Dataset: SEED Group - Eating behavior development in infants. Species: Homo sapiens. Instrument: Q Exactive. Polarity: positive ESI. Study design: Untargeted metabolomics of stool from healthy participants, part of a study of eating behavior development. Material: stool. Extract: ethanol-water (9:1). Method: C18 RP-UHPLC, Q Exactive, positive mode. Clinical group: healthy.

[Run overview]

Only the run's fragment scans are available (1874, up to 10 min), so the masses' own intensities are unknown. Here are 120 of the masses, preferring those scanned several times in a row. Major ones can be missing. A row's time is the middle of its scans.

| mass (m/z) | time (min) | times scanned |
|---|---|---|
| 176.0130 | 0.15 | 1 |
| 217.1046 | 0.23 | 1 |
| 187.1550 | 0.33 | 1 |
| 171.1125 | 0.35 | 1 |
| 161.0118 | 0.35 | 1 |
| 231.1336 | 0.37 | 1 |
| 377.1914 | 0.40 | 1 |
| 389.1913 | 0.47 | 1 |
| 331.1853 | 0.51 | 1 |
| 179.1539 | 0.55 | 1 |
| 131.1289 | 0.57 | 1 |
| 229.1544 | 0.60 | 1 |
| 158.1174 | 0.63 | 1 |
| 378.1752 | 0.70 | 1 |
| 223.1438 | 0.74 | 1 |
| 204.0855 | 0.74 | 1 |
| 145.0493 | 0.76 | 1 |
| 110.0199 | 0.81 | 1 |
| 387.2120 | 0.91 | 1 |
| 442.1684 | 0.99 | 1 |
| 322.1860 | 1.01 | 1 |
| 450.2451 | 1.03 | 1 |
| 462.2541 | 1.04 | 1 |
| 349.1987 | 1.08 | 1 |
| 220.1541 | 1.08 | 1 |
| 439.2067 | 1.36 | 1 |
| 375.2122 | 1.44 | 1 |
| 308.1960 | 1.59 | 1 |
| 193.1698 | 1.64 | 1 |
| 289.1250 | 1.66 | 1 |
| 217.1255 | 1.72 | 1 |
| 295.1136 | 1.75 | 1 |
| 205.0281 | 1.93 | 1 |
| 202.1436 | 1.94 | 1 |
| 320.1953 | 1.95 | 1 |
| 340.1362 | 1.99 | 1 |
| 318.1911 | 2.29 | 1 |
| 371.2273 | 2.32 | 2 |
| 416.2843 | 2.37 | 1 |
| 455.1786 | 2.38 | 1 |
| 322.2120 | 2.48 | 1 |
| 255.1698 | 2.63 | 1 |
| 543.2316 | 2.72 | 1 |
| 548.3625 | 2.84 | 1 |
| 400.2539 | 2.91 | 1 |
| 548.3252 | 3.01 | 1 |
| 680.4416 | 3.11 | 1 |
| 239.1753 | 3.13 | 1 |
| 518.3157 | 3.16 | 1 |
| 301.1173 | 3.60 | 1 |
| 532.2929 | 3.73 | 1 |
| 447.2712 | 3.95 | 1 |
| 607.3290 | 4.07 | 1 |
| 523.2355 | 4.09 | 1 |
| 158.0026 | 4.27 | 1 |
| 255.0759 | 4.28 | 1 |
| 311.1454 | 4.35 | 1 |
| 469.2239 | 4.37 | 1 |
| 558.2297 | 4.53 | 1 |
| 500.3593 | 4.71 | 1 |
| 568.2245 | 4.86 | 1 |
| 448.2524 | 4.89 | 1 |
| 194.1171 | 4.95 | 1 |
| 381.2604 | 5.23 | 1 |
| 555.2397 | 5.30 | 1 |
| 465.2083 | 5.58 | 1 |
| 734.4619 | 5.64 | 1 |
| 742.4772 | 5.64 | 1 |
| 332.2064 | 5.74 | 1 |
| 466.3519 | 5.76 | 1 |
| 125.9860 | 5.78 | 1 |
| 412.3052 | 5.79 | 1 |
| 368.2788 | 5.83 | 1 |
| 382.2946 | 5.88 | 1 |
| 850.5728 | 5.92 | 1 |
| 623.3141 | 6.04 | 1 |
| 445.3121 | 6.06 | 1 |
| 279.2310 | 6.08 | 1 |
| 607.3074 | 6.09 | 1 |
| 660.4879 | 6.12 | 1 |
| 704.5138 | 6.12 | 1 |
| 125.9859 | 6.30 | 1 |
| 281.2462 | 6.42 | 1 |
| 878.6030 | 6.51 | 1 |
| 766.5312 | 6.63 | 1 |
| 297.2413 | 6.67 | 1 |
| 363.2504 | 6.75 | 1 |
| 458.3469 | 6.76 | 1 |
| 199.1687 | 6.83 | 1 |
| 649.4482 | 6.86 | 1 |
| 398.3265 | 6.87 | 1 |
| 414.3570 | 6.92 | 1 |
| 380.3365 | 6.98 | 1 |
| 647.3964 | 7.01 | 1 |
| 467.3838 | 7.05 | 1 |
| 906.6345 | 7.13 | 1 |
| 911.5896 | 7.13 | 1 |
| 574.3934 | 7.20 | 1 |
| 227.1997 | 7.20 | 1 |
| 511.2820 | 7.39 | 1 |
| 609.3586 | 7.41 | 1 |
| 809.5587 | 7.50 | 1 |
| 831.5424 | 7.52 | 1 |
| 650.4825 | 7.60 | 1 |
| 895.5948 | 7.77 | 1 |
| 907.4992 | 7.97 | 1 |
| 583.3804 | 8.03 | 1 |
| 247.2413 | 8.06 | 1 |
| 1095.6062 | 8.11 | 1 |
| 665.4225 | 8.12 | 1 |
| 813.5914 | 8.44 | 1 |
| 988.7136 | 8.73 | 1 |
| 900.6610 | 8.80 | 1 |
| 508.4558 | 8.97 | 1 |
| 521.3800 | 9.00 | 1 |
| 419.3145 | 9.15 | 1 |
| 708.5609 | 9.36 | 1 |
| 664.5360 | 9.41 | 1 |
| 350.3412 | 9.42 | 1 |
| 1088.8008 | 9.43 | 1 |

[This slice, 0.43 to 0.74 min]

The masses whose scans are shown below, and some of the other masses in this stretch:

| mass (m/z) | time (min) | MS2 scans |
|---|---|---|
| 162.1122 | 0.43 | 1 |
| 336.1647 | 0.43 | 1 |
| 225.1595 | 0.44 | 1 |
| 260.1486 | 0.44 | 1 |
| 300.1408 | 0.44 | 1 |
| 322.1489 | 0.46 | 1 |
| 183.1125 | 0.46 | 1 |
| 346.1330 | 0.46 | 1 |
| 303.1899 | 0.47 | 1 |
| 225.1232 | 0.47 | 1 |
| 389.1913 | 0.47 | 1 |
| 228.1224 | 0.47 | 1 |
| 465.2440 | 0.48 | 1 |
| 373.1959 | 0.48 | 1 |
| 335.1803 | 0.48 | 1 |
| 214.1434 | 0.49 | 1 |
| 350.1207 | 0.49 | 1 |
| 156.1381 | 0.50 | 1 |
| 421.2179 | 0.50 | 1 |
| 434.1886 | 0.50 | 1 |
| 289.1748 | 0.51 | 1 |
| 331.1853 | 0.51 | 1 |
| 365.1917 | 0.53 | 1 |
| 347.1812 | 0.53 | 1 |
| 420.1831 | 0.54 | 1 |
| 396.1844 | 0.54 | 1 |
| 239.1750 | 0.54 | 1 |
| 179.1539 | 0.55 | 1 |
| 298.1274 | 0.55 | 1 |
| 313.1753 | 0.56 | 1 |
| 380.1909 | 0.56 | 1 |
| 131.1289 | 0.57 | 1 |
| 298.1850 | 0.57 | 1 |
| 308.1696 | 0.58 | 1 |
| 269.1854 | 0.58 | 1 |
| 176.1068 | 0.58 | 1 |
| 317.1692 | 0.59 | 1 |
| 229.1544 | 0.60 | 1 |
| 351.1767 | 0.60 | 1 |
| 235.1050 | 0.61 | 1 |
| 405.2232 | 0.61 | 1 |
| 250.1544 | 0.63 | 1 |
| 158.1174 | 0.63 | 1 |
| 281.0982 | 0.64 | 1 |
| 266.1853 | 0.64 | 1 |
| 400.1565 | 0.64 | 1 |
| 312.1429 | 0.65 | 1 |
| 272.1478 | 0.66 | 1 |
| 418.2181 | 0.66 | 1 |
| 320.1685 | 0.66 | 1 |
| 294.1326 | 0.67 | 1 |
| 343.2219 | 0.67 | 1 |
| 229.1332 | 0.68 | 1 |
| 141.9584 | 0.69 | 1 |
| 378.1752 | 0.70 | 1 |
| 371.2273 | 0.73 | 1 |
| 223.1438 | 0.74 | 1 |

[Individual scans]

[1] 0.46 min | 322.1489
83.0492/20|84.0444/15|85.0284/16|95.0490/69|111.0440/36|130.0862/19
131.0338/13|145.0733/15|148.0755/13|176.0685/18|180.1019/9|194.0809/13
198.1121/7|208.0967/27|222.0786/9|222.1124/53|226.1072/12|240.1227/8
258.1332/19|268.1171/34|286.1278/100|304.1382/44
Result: C13H24NO8+; most likely C13H23NO8 as [M+H]+. No structure assigned. Estimated probability 0.98.
Assigned peaks: 83.0492 C5H7O+; 84.0444 C4H6NO+; 85.0284 C4H5O2+; 95.0490 C6H7O+; 111.0440 C6H7O2+; 130.0862 C6H12NO2+; 131.0338 C5H7O4+; 148.0755 C9H10NO+; 180.1019 C10H14NO2+; 194.0809 C10H12NO3+; 198.1121 C10H16NO3+; 208.0967 C11H14NO3+; 222.1124 C12H16NO3+; 226.1072 C11H16NO4+; 240.1227 C12H18NO4+; 258.1332 C12H20NO5+ loss of CH2O2 + H2O; 268.1171 C13H18NO5+ loss of 3 H2O; 286.1278 C13H20NO6+ loss of 2 H2O; 304.1382 C13H22NO7+ loss of H2O

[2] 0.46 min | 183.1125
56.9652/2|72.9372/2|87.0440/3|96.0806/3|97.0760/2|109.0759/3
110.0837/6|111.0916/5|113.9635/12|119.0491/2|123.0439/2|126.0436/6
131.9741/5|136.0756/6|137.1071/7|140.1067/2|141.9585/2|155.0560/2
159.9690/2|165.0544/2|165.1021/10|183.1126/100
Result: C9H15N2O2+; most likely C9H14N2O2 as [M+H]+. No structure assigned. Estimated probability 0.86.
Assigned peaks: 87.0440 C4H7O2+ loss of C5H8N2; 96.0806 C6H10N+ loss of C3H5NO2; 97.0760 C5H9N2+ loss of C4H6O2; 109.0759 C6H9N2+ loss of C3H6O2; 111.0916 C6H11N2+ loss of C3H4O2; 119.0491 C8H7O+; 123.0439 C7H7O2+ loss of C2H8N2; 136.0756 C8H10NO+ loss of CH5NO; 137.1071 C8H13N2+ loss of CH2O2; 140.1067 C8H14NO+ loss of HNCO; 165.1021 C9H13N2O+ loss of H2O; 183.1126 precursor

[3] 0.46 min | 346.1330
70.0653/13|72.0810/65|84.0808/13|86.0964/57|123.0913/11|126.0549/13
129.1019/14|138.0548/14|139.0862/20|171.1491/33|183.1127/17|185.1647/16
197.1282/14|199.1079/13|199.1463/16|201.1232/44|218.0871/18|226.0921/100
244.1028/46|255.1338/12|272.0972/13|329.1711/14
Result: Low-mass fragments fit 123.0913 C7H11N2+, 86.0964 C5H12N+, 84.0808 C5H10N+, 72.0810 C4H10N+, 70.0653 C4H8N+. Often a marker: 86.0964 (leucine or isoleucine immonium); isomers are possible.

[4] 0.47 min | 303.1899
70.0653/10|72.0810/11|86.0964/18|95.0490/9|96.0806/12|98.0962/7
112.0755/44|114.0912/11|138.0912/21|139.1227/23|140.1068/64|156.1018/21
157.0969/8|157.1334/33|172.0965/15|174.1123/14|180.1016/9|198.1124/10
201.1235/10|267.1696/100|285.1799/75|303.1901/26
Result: Best ion formula, uncertain: C14H27N2O5+. A better scan would help confirm this. Estimated probability 0.74.
Assigned peaks: 70.0653 C4H8N+; 72.0810 C4H10N+; 86.0964 C5H12N+; 95.0490 C6H7O+; 96.0806 C6H10N+; 98.0962 C6H12N+; 112.0755 C6H10NO+; 114.0912 C6H12NO+; 138.0912 C8H12NO+; 139.1227 C8H15N2+; 140.1068 C8H14NO+; 156.1018 C8H14NO2+; 157.0969 C7H13N2O2+; 157.1334 C8H17N2O+; 172.0965 C8H14NO3+; 174.1123 C8H16NO3+; 198.1124 C10H16NO3+; 201.1235 C9H17N2O3+; 267.1696 C14H23N2O3+ loss of 2 H2O; 285.1799 C14H25N2O4+ loss of H2O; 303.1901 precursor

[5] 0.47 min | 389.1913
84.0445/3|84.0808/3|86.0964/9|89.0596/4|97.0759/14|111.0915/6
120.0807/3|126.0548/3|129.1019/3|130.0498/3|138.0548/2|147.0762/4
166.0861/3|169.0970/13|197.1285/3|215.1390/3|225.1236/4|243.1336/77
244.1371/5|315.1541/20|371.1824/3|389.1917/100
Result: Best ion formula, uncertain: C17H29N2O8+. Estimated probability 0.57.
Assigned peaks: 84.0808 C5H10N+; 86.0964 C5H12N+; 89.0596 C4H9O2+; 97.0759 C5H9N2+; 111.0915 C6H11N2+; 126.0548 C6H8NO2+; 129.1019 C6H13N2O+; 130.0498 C5H8NO3+; 147.0762 C5H11N2O3+; 169.0970 C8H13N2O2+; 225.1236 C11H17N2O3+; 243.1336 C11H19N2O4+; 315.1541 C14H23N2O6+ loss of C3H6O2; 389.1917 precursor

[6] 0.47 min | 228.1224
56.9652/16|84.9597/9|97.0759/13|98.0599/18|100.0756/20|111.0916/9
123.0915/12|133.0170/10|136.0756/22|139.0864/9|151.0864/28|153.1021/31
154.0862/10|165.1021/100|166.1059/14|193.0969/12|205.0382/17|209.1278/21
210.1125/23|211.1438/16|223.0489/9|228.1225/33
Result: Best ion formula, uncertain: C11H18NO4+.

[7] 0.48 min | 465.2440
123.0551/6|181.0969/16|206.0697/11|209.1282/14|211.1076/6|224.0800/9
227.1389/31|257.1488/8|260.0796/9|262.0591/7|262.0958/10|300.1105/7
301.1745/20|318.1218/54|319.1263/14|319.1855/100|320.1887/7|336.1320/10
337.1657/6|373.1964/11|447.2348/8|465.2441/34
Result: Losses from the precursor: C6H10O4 to 319.1855.

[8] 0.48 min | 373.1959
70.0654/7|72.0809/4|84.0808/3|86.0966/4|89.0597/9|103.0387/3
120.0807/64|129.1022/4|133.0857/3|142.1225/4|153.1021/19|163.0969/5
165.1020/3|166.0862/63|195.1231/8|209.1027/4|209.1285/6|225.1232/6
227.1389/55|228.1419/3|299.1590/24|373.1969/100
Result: Ranked ion formulas (unconfirmed): C17H29N2O7+ 0.70. If right, neutral C17H28N2O7, [M+H]+. Under C17H29N2O7+: peaks explained: 299.1590 C14H23N2O5+, 227.1389 C11H19N2O3+, 225.1232 C11H17N2O3+, 209.1285 C11H17N2O2+, 209.1027 C8H17O6+, 195.1231 C8H19O5+, 166.0862 C9H12NO2+, 165.1020 C9H13N2O+, 163.0969 C7H15O4+, 153.1021 C8H13N2O+, 142.1225 C8H16NO+, 129.1022 C6H13N2O+, 120.0807 C8H10N+, 103.0387 C4H7O3+, 89.0597 C4H9O2+, 86.0966 C5H12N+, 84.0808 C5H10N+, 72.0809 C4H10N+, 70.0654 C4H8N+. Losses from the precursor: C6H10O4 to 227.1389.

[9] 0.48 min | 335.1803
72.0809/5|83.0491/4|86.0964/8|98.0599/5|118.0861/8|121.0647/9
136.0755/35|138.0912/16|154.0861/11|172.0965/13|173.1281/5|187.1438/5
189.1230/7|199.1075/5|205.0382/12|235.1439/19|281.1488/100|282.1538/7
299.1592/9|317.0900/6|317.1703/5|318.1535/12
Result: Best ion formula, uncertain: C14H27N2O7+. Estimated probability 0.75. Class: Organooxygen compounds. A better scan would help confirm this.
Assigned peaks: 72.0809 C4H10N+; 83.0491 C5H7O+; 86.0964 C5H12N+; 98.0599 C5H8NO+; 118.0861 C5H12NO2+; 121.0647 C8H9O+; 136.0755 C8H10NO+; 138.0912 C8H12NO+; 154.0861 C8H12NO2+; 172.0965 C8H14NO3+; 173.1281 C8H17N2O2+; 187.1438 C9H19N2O2+; 189.1230 C8H17N2O3+; 199.1075 C9H15N2O3+; 235.1439 C13H19N2O2+; 281.1488 C14H21N2O4+ loss of 3 H2O; 299.1592 C14H23N2O5+ loss of 2 H2O; 317.1703 C14H25N2O6+ loss of H2O; 318.1535 C14H24NO7+ loss of NH3

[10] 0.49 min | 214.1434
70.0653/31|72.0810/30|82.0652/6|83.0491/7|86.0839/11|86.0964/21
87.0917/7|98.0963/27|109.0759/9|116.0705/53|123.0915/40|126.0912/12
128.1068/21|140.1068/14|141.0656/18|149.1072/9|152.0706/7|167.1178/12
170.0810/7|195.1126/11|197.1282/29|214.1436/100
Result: C11H20NO3+; most likely C11H19NO3 as [M+H]+. No structure assigned. Estimated probability 0.80.
Assigned peaks: 70.0653 C4H8N+; 72.0810 C4H10N+; 82.0652 C5H8N+; 83.0491 C5H7O+; 86.0964 C5H12N+; 98.0963 C6H12N+; 116.0705 C5H10NO2+ loss of C6H10O; 126.0912 C7H12NO+ loss of C4H8O2; 128.1068 C7H14NO+ loss of C4H6O2; 140.1068 C8H14NO+ loss of C3H6O2; 152.0706 C8H10NO2+; 170.0810 C8H12NO3+ loss of C3H8; 214.1436 precursor

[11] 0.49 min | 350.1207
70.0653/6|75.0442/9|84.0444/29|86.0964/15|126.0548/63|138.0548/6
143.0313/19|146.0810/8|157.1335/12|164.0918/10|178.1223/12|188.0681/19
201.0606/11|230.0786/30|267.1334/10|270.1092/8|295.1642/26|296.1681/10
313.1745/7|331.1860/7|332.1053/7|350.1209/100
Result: Best ion formula, uncertain: C15H21NNaO7+. A better scan would help confirm this. Estimated probability 0.72.
Assigned peaks: 70.0653 C4H8N+; 75.0442 C3H7O2+; 84.0444 C4H6NO+; 86.0964 C5H12N+; 126.0548 C6H8NO2+; 138.0548 C7H8NO2+; 143.0313 C4H8NaO4+; 146.0810 C6H12NO3+; 164.0918 C6H14NO4+; 178.1223 C11H16NO+; 188.0681 C9H11NNaO2+; 230.0786 C11H13NNaO3+; 270.1092 C14H17NNaO3+ loss of CH4O4; 350.1209 precursor

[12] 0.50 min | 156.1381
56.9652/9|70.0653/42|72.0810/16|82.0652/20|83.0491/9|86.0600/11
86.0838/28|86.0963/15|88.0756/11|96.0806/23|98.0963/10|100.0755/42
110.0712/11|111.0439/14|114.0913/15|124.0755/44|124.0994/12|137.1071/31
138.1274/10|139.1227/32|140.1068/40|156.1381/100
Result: C9H18NO+; most likely C9H17NO as [M+H]+. No structure assigned. Estimated probability 0.74.
Assigned peaks: 70.0653 C4H8N+ loss of C5H10O; 72.0810 C4H10N+ loss of C5H8O; 82.0652 C5H8N+ loss of C4H10O; 83.0491 C5H7O+ loss of C4H11N; 86.0600 C4H8NO+ loss of C5H10; 86.0963 C5H12N+ loss of C4H6O; 88.0756 C4H10NO+ loss of C5H8; 96.0806 C6H10N+ loss of C3H8O; 98.0963 C6H12N+ loss of C3H6O; 100.0755 C5H10NO+ loss of C4H8; 114.0913 C6H12NO+ loss of C3H6; 138.1274 C9H16N+ loss of H2O; 140.1068 C8H14NO+ loss of CH4; 156.1381 precursor

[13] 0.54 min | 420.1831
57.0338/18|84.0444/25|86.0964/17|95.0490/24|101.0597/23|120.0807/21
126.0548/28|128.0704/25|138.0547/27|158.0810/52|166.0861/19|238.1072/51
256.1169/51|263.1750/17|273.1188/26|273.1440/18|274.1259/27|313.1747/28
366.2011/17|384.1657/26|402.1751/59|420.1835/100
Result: Ranked ion formulas (unconfirmed): C18H30NO10+ 0.65. Under C18H30NO10+: fragments: 402.1751 C18H28NO9+, 384.1657 C18H26NO8+, 273.1188 C9H21O9+, 256.1169 C12H18NO5+, 238.1072 C12H16NO4+, 166.0861 C9H12NO2+, 158.0810 C7H12NO3+, 138.0547 C7H8NO2+, 128.0704 C6H10NO2+, 126.0548 C6H8NO2+, 120.0807 C8H10N+, 101.0597 C5H9O2+, 95.0490 C6H7O+, 86.0964 C5H12N+, 84.0444 C4H6NO+, 57.0338 C3H5O+. Losses from the precursor: C6H10O4 to 274.1259.

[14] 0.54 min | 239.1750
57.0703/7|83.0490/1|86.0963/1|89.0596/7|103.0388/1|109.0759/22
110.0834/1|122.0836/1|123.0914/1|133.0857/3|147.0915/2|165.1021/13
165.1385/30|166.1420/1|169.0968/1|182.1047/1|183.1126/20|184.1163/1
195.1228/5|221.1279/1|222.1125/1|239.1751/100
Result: Losses from the precursor: C4H8 to 183.1126. Low-mass fragments fit 165.1385 C10H17N2+, 109.0759 C6H9N2+, 89.0596 C4H9O2+, 57.0703 C4H9+. Often a marker: 89.0596 (polyethylene glycol unit); isomers are possible.

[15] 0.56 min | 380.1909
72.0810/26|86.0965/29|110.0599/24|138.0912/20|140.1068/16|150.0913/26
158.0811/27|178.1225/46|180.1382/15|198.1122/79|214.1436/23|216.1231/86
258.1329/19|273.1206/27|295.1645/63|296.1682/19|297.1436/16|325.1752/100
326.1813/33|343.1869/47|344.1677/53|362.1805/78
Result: Losses from the precursor: H2O to 362.1805. Low-mass fragments fit 86.0965 C5H12N+, 72.0810 C4H10N+. Often a marker: 86.0965 (leucine or isoleucine immonium); isomers are possible.

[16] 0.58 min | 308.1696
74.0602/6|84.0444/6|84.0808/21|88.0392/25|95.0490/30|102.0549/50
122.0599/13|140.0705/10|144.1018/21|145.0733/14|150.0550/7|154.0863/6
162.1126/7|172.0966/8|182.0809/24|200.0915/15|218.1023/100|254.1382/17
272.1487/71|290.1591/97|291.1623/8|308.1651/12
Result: C13H26NO7+; most likely C13H25NO7 as [M+H]+. No structure assigned. Estimated probability 0.92.
Assigned peaks: 74.0602 C3H8NO+; 84.0444 C4H6NO+; 84.0808 C5H10N+; 88.0392 C3H6NO2+; 95.0490 C6H7O+; 102.0549 C4H8NO2+; 122.0599 C7H8NO+; 140.0705 C7H10NO2+; 144.1018 C7H14NO2+; 150.0550 C8H8NO2+; 154.0863 C8H12NO2+; 162.1126 C7H16NO3+; 172.0966 C8H14NO3+; 218.1023 C9H16NO5+ loss of C4H10O2; 254.1382 C13H20NO4+ loss of 3 H2O; 272.1487 C13H22NO5+ loss of 2 H2O; 290.1591 C13H24NO6+ loss of H2O

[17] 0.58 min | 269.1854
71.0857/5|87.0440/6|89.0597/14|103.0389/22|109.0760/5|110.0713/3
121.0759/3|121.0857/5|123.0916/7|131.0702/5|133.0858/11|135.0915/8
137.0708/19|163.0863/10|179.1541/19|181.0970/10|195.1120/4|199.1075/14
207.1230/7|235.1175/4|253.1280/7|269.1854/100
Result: Ranked ion formulas (unconfirmed): C14H25N2O3+ 0.28. Low-mass fragments fit 135.0915 C8H11N2+, 123.0916 C7H11N2+, 121.0857 C5H13O3+, 121.0759 C7H9N2+, 109.0760 C6H9N2+, 103.0389 C4H7O3+, 89.0597 C4H9O2+, 87.0440 C4H7O2+, 71.0857 C5H11+. Often a marker: 89.0597 (polyethylene glycol unit); isomers are possible.

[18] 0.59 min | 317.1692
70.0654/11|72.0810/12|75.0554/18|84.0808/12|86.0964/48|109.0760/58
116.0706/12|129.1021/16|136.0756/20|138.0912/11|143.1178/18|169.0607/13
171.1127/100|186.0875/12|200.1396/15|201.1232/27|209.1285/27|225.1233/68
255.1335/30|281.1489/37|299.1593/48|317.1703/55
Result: Best ion formula, uncertain: C14H25N2O6+. Estimated probability 0.82.
Assigned peaks: 70.0654 C4H8N+; 72.0810 C4H10N+; 75.0554 C2H7N2O+; 84.0808 C5H10N+; 86.0964 C5H12N+; 109.0760 C6H9N2+; 116.0706 C5H10NO2+; 129.1021 C6H13N2O+; 136.0756 C8H10NO+; 138.0912 C8H12NO+; 143.1178 C7H15N2O+; 169.0607 C7H9N2O3+; 171.1127 C8H15N2O2+; 201.1232 C9H17N2O3+; 209.1285 C11H17N2O2+; 225.1233 C11H17N2O3+ loss of C3H8O3; 255.1335 C12H19N2O4+ loss of C2H6O2; 281.1489 C14H21N2O4+ loss of 2 H2O; 299.1593 C14H23N2O5+ loss of H2O; 317.1703 precursor
Ranked candidates for C14H24N2O6 [M+H]+: OCC1(CO)COC(CCCCC2=NC(CO)(CO)CO2)=N1, p=0.14; something else, p=0.86

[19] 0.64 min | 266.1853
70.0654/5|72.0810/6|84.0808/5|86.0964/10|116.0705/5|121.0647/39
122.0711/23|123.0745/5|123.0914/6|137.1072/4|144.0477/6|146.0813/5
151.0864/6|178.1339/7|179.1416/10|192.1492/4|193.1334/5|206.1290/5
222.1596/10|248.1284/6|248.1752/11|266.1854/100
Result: C14H24N3O2+ fits the precursor's mass; [M+H]+ of C14H23N3O2. Structure not assigned.
Assigned peaks: 70.0654 C4H8N+; 72.0810 C4H10N+; 84.0808 C5H10N+; 86.0964 C5H12N+; 116.0705 C5H10NO2+; 121.0647 C8H9O+; 122.0711 C6H8N3+; 123.0914 C7H11N2+; 137.1072 C8H13N2+; 151.0864 C8H11N2O+; 178.1339 C10H16N3+ loss of C4H8O2; 179.1416 C10H17N3+•; 192.1492 C11H18N3+ loss of C3H6O2; 193.1334 C11H17N2O+ loss of C3H7NO; 206.1290 C11H16N3O+ loss of C3H8O; 222.1596 C12H20N3O+ loss of C2H4O; 248.1752 C14H22N3O+ loss of H2O; 266.1854 precursor

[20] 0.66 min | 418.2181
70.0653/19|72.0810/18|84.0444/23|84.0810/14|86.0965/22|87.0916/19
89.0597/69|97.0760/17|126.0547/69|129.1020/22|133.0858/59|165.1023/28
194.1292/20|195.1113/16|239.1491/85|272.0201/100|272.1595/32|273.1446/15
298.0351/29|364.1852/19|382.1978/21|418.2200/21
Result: Losses from the precursor: 2 H2O to 382.1978, C6H10O4 to 272.1595. Low-mass fragments fit 165.1023 C9H13N2O+, 97.0760 C5H9N2+, 89.0597 C4H9O2+, 87.0916 C4H11N2+, 86.0965 C5H12N+, 84.0810 C5H10N+, 84.0444 C4H6NO+, 72.0810 C4H10N+, 70.0653 C4H8N+. Often a marker: 89.0597 (polyethylene glycol unit), 86.0965 (leucine or isoleucine immonium), 84.0444 (glutamate or glutamine fragment); isomers are possible.

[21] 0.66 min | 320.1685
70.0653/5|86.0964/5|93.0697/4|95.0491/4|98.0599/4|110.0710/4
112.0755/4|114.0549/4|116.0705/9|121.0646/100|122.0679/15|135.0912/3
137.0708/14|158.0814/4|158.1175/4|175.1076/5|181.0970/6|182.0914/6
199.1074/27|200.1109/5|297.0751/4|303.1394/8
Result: Best ion formula, uncertain: C14H26NO7+. A better scan would help confirm this. Estimated probability 0.79.
Assigned peaks: 70.0653 C4H8N+; 86.0964 C5H12N+; 93.0697 C7H9+; 95.0491 C6H7O+; 116.0705 C5H10NO2+; 121.0646 C8H9O+; 158.1175 C8H16NO2+

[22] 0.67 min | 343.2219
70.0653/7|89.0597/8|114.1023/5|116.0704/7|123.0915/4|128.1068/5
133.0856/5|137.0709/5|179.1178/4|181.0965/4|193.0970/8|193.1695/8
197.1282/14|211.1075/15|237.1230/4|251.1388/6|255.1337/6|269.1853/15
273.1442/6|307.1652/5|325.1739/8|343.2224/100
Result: Best ion formula, uncertain: C17H31N2O5+. Estimated probability 0.57.
Assigned peaks: 70.0653 C4H8N+; 116.0704 C5H10NO2+; 123.0915 C7H11N2+; 128.1068 C7H14NO+; 137.0709 C7H9N2O+; 179.1178 C10H15N2O+; 181.0965 C9H13N2O2+; 193.1695 C12H21N2+; 197.1282 C10H17N2O2+; 211.1075 C10H15N2O3+; 255.1337 C12H19N2O4+ loss of C5H12O; 269.1853 C14H25N2O3+ loss of C3H6O2; 273.1442 C12H21N2O5+ loss of C5H10; 343.2224 precursor

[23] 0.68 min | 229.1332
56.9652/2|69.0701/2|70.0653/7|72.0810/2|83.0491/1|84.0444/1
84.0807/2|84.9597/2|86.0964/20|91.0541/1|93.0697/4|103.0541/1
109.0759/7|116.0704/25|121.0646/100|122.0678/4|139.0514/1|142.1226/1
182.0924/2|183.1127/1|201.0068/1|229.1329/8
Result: C14H17N2O+; most likely C14H16N2O as [M+H]+. No structure assigned. Estimated probability 0.75.
Assigned peaks: 70.0653 C4H8N+; 86.0964 C5H12N+; 93.0697 C7H9+; 109.0759 C6H9N2+; 121.0646 C8H9O+; 229.1329 precursor

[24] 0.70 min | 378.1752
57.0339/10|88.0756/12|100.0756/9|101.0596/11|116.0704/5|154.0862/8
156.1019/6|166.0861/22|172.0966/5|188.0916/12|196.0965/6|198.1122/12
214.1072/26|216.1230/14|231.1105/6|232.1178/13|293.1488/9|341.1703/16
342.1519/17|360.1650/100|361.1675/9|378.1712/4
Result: Best ion formula, uncertain: C16H28NO9+. Estimated probability 0.59.
Assigned peaks: 57.0339 C3H5O+; 88.0756 C4H10NO+; 100.0756 C5H10NO+; 101.0596 C5H9O2+; 116.0704 C5H10NO2+; 154.0862 C8H12NO2+; 156.1019 C8H14NO2+; 166.0861 C9H12NO2+; 172.0966 C8H14NO3+; 188.0916 C8H14NO4+; 196.0965 C10H14NO3+; 198.1122 C10H16NO3+; 214.1072 C10H16NO4+; 216.1230 C10H18NO4+; 232.1178 C10H18NO5+; 360.1650 C16H26NO8+ loss of H2O; 378.1712 precursor

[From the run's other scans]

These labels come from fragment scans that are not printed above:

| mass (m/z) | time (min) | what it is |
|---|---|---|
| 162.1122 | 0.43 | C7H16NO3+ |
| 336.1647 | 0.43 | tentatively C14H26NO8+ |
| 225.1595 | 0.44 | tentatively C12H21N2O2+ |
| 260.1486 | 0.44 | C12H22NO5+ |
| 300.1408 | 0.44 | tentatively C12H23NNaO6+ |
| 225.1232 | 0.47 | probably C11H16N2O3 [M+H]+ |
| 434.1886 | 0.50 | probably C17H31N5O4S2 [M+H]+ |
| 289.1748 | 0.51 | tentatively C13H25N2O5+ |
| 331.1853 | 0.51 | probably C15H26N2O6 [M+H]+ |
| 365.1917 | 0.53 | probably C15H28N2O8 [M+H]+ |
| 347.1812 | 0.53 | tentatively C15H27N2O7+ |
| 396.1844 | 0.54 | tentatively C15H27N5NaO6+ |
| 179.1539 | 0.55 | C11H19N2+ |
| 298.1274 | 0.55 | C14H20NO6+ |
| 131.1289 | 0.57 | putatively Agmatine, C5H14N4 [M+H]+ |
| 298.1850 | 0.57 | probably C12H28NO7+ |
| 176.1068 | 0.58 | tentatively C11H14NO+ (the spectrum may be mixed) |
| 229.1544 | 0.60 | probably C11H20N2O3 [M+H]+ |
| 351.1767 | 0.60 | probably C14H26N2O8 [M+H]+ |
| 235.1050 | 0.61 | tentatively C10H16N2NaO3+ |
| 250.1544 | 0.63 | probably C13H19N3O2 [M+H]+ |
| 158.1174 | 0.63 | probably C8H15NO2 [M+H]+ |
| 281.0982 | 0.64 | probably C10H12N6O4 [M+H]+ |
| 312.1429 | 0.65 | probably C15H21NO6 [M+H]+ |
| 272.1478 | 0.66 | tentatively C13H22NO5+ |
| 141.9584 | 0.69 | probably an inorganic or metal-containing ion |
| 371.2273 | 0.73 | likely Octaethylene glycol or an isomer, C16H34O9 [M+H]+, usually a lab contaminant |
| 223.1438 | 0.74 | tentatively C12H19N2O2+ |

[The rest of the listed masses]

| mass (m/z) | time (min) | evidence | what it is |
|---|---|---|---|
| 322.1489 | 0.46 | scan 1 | probably C13H23NO8 [M+H]+ |
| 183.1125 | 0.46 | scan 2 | probably C9H14N2O2 [M+H]+ |
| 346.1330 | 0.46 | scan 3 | unlabelled |
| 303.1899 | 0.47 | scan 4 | tentatively C14H27N2O5+ |
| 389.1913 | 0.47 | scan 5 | tentatively C17H29N2O8+ |
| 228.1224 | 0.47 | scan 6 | tentatively C11H18NO4+ |
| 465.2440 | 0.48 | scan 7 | unlabelled |
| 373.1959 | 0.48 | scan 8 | unlabelled |
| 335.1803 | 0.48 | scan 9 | tentatively C14H27N2O7+ |
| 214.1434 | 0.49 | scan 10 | probably C11H19NO3 [M+H]+ |
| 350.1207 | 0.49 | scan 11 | tentatively C15H21NNaO7+ |
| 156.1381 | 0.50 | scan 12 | probably C9H17NO [M+H]+ |
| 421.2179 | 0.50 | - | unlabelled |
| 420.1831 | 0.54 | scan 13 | unlabelled |
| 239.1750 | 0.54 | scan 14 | unlabelled |
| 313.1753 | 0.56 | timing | probably [M+H-H2O]+ of the molecule that gives 331.1853 (C15H26N2O6) |
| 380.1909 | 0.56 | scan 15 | unlabelled |
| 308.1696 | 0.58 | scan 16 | probably C13H25NO7 [M+H]+ |
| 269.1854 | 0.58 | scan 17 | unlabelled |
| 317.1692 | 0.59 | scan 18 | tentatively C14H25N2O6+ |
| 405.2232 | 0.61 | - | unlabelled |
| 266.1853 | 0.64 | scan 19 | probably C14H23N3O2 [M+H]+ |
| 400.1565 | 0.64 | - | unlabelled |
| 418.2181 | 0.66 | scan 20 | unlabelled |
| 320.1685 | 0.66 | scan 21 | tentatively C14H26NO7+ |
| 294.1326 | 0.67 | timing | probably [M+H-H2O]+ of the molecule that gives 312.1429 (C15H21NO6) |
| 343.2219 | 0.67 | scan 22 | tentatively C17H31N2O5+ |
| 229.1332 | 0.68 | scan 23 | probably C14H16N2O [M+H]+ |
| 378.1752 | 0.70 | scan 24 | tentatively C16H28NO9+ |

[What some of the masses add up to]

- At 0.51 min, 2 masses probably come from one molecule, C15H26N2O6: 331.1853 [M+H]+ and 313.1753 [M+H-H2O]+.
- At 0.65 min, 2 masses probably come from one molecule, C15H21NO6: 312.1429 [M+H]+ and 294.1326 [M+H-H2O]+.